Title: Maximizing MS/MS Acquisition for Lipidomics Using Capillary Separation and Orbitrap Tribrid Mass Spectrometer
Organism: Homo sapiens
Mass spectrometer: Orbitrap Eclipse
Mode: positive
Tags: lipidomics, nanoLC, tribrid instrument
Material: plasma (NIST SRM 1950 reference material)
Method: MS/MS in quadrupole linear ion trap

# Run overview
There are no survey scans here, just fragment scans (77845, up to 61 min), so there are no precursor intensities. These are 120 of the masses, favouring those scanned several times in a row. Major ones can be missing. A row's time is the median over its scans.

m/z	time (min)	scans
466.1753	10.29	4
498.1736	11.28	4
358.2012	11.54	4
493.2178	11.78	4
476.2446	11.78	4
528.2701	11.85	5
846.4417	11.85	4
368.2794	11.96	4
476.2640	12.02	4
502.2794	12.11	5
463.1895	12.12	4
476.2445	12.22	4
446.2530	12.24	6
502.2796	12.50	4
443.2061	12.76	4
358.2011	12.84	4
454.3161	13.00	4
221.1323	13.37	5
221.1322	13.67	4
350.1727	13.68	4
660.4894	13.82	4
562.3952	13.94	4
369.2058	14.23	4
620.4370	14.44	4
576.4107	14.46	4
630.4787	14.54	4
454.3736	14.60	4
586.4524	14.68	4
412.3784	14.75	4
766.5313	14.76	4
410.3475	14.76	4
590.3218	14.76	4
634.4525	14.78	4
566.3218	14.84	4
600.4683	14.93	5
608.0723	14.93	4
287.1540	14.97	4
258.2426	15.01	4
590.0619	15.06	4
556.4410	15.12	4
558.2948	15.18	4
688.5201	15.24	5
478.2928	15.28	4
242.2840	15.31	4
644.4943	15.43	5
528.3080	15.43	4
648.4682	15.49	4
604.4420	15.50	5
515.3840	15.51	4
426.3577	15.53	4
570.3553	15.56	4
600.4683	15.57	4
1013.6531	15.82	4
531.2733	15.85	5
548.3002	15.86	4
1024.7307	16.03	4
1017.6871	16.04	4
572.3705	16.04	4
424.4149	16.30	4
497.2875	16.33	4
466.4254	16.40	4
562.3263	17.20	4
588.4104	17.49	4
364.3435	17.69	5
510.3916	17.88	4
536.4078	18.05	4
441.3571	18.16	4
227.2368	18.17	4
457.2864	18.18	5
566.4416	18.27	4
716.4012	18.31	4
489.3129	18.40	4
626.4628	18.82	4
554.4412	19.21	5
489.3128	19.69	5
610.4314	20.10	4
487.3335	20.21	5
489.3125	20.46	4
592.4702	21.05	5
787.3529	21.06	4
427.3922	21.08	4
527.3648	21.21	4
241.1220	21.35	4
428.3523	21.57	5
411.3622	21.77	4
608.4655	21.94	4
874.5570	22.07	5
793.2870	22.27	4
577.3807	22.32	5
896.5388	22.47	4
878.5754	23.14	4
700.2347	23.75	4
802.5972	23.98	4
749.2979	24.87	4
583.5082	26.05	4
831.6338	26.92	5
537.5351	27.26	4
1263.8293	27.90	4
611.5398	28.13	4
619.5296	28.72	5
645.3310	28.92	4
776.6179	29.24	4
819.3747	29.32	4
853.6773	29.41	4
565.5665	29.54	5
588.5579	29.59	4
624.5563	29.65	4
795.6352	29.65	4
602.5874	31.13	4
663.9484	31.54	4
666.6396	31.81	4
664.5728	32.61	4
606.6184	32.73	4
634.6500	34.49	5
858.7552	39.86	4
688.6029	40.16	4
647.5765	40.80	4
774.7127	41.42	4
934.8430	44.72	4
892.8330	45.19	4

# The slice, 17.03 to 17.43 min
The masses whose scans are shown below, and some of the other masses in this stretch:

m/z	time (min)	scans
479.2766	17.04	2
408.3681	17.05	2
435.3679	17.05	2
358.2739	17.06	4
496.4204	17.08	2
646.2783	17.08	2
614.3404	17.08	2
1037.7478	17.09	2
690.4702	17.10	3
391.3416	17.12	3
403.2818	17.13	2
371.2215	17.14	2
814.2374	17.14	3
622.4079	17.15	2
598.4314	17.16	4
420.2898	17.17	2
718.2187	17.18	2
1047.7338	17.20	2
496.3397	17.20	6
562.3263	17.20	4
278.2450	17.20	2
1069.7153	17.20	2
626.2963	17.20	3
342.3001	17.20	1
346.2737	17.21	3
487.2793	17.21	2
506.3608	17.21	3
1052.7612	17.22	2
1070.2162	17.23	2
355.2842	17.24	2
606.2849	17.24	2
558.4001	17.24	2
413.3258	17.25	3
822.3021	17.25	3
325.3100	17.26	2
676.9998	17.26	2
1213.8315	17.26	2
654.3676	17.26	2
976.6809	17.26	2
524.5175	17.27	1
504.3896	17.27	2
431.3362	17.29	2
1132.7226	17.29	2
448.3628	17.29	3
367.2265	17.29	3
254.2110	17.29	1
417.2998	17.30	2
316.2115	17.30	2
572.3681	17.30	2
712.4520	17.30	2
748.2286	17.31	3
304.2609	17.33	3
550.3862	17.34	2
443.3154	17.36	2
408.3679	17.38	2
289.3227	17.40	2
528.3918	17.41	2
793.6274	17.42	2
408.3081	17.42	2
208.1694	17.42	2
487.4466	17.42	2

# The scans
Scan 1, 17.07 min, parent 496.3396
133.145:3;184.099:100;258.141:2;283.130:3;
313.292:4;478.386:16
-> Ion formula probably C24H51NO7P+. A better scan would help confirm this. Some main peaks are unassigned, so the spectrum may be mixed.

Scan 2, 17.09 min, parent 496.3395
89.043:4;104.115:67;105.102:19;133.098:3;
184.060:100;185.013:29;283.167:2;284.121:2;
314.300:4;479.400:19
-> Ion formula probably C24H51NO7P+. Some main peaks are unassigned, so the spectrum may be mixed.

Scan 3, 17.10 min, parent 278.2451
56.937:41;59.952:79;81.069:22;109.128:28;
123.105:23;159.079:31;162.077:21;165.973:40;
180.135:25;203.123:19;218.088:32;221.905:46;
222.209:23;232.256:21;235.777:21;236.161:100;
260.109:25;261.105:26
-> Ion formula probably C16H33NNaO+. Another ion of the same compound would help confirm this. Some main peaks are unassigned, so the spectrum may be mixed.

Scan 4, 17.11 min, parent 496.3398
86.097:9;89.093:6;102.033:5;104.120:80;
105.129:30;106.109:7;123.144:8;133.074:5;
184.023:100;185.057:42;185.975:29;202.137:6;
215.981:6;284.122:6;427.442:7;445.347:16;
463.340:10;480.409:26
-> Ion formula probably C24H51NO7P+. Some main peaks are unassigned, so the spectrum may be mixed.

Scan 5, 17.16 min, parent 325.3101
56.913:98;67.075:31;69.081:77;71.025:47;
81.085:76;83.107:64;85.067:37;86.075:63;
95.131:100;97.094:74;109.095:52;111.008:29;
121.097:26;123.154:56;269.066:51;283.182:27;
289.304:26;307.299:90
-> Mass differences fit H2O to 307.299. Formula: undetermined. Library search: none.

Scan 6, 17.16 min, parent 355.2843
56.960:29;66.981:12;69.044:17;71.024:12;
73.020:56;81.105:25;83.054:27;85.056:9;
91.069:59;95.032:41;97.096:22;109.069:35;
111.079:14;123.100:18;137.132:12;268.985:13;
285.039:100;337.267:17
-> Ion formula probably C21H39O4+. Some main peaks are unassigned, so the spectrum may be mixed.

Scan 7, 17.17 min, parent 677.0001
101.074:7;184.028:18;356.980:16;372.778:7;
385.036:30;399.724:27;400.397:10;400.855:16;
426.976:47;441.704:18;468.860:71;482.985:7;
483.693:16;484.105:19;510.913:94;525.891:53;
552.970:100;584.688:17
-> Likely inorganic or metal-containing ion. (p = 0.65)

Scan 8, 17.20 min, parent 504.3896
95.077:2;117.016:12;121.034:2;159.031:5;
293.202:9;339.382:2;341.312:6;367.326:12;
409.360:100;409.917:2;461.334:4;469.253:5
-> Ion formula C27H54NO7+; adduct and structure open. A better scan would help confirm this. Some main peaks are unassigned, so the spectrum may be mixed.

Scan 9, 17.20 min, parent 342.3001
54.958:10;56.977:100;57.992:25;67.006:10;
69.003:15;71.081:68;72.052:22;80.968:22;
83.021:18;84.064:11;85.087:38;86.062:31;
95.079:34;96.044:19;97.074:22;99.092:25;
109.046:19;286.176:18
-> Formula: undetermined. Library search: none.

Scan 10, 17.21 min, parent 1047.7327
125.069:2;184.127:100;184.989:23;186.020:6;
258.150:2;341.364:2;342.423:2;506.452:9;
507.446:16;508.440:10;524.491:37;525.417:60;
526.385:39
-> Ion formula C52H109N2O14P2+; adduct and structure open. A better scan would help confirm this.

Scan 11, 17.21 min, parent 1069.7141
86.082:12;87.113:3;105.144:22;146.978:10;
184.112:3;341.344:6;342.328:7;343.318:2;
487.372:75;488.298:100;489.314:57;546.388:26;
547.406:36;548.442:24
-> Ion formula C52H108N2NaO14P2+; adduct and structure open. A better scan would help confirm this. (p = 0.97)

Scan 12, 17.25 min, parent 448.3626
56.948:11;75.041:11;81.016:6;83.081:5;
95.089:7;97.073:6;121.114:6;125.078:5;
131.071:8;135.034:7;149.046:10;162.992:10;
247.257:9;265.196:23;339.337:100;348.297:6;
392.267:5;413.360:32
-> Ion formula probably C24H50NO6+. A better scan would help confirm this.

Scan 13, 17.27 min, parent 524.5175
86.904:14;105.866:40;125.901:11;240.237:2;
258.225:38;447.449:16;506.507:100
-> Likely inorganic or metal-containing ion. (p = 0.65)

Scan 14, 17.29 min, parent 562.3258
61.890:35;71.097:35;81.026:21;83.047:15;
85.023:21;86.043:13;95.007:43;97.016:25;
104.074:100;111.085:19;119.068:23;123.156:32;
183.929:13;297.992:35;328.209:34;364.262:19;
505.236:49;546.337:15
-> Ion formula probably C26H54KNO7P+. A better scan would help confirm this. Some main peaks are unassigned, so the spectrum may be mixed.

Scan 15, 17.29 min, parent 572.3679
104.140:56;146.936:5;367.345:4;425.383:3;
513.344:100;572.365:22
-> Ion formula C28H56NNaO7P+; adduct and structure open. A better scan would help confirm this. Some main peaks are unassigned, so the spectrum may be mixed.

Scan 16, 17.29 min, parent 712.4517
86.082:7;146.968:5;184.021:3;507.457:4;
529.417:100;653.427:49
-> A weak lead: PC 28:2;O, C36H68NO9P, [M+Na]+. Another ion of the same compound would help confirm this. (p = 0.68)

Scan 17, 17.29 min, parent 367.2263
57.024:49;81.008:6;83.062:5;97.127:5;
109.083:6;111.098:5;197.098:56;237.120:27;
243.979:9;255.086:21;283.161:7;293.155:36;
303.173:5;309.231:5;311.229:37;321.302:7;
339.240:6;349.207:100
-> Ion formula C24H31O3+; adduct and structure open. A better scan would help confirm this. Some main peaks are unassigned, so the spectrum may be mixed.

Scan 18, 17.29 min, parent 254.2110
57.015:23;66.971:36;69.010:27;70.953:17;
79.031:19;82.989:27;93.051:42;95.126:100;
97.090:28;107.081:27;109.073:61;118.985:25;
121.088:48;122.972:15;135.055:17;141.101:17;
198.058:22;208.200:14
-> Formula: undetermined. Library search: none.

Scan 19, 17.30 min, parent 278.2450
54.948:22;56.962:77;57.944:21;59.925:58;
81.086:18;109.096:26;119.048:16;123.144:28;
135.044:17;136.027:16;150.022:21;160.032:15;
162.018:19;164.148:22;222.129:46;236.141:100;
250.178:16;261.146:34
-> Ion formula C16H33NNaO+; adduct and structure open. Another ion of the same compound would help confirm this. Some main peaks are unassigned, so the spectrum may be mixed.

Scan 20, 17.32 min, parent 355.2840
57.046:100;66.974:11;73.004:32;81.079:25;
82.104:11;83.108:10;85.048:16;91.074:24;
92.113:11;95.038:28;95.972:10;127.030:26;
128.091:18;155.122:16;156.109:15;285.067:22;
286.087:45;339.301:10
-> Ion formula probably C21H39O4+. A better scan would help confirm this. Some main peaks are unassigned, so the spectrum may be mixed.

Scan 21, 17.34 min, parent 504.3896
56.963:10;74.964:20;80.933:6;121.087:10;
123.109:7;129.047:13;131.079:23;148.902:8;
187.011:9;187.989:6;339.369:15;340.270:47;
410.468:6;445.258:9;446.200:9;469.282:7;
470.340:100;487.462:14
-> Ion formula C27H54NO7+; adduct and structure open. A better scan would help confirm this. Some main peaks are unassigned, so the spectrum may be mixed.

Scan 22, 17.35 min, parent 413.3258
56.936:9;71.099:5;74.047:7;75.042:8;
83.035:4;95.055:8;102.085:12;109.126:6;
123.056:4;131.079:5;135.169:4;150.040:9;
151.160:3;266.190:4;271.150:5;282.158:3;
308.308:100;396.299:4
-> Ion formula C24H45O5+; adduct and structure open. A better scan would help confirm this.

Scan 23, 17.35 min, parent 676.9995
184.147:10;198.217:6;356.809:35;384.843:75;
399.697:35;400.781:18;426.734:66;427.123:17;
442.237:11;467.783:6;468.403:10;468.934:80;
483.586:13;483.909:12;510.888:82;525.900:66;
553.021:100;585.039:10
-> Likely inorganic or metal-containing ion. (p = 0.65)

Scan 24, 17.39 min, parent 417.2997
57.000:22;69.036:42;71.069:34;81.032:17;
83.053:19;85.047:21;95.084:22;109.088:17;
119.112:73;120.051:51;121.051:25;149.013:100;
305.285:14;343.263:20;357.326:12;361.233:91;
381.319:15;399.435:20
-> Formula: undetermined. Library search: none.

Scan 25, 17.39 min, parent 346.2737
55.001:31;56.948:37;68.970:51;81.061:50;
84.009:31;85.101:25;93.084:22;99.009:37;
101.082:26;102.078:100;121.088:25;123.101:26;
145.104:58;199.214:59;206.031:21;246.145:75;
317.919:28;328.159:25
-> Ion formula probably C22H36NO2+. Some main peaks are unassigned, so the spectrum may be mixed.

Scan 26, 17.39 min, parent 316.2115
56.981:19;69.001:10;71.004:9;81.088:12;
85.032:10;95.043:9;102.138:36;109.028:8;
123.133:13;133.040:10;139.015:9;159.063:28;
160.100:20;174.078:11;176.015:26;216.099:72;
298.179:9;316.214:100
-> Formula: undetermined. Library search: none.

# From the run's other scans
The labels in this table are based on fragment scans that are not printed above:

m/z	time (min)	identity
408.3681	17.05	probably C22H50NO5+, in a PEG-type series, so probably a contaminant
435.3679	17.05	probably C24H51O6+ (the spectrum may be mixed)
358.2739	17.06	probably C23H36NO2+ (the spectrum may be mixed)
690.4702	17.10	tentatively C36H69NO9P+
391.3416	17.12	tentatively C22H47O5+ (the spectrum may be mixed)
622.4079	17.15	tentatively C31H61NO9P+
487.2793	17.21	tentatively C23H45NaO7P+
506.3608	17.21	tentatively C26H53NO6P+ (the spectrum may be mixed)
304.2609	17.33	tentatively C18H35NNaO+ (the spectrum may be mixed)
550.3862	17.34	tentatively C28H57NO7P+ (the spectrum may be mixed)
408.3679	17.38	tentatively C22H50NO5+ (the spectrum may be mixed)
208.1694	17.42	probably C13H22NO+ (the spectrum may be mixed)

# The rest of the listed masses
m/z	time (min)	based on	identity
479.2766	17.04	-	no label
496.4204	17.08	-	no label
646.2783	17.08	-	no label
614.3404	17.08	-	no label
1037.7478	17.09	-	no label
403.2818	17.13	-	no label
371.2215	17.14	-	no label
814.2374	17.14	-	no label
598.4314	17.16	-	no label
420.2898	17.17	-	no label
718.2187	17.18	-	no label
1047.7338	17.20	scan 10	probably C52H109N2O14P2+
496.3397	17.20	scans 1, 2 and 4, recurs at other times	tentatively C24H51NO7P+ (the spectrum may be mixed) (perhaps background, or a peak's tail)
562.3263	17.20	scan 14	tentatively C26H54KNO7P+ (the spectrum may be mixed)
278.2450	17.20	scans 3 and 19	tentatively C16H33NNaO+ (the spectrum may be mixed)
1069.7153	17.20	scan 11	probably C52H108N2NaO14P2+
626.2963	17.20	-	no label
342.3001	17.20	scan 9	no label
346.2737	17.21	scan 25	tentatively C22H36NO2+ (the spectrum may be mixed)
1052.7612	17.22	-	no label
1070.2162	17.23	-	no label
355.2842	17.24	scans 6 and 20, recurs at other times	tentatively C21H39O4+ (the spectrum may be mixed) (perhaps background, or a peak's tail)
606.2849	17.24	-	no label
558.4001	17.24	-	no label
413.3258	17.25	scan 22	probably C24H45O5+
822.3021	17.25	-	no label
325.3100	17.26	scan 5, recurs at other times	no label (perhaps background, or a peak's tail)
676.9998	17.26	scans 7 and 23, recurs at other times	probably an inorganic or metal-containing ion (perhaps background, or a peak's tail)
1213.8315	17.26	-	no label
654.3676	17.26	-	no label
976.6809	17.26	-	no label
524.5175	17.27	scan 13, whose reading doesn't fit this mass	no label
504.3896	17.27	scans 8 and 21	probably C27H54NO7+ (the spectrum may be mixed)
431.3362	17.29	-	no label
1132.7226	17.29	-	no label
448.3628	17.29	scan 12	tentatively C24H50NO6+
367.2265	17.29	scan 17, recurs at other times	probably C24H31O3+ (the spectrum may be mixed) (perhaps background, or a peak's tail)
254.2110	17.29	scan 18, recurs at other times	no label (perhaps background, or a peak's tail)
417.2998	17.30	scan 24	no label
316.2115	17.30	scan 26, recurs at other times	no label (perhaps background, or a peak's tail)
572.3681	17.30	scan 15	probably C28H56NNaO7P+ (the spectrum may be mixed)
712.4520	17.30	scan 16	tentatively PC 28:2;O, C36H68NO9P [M+Na]+
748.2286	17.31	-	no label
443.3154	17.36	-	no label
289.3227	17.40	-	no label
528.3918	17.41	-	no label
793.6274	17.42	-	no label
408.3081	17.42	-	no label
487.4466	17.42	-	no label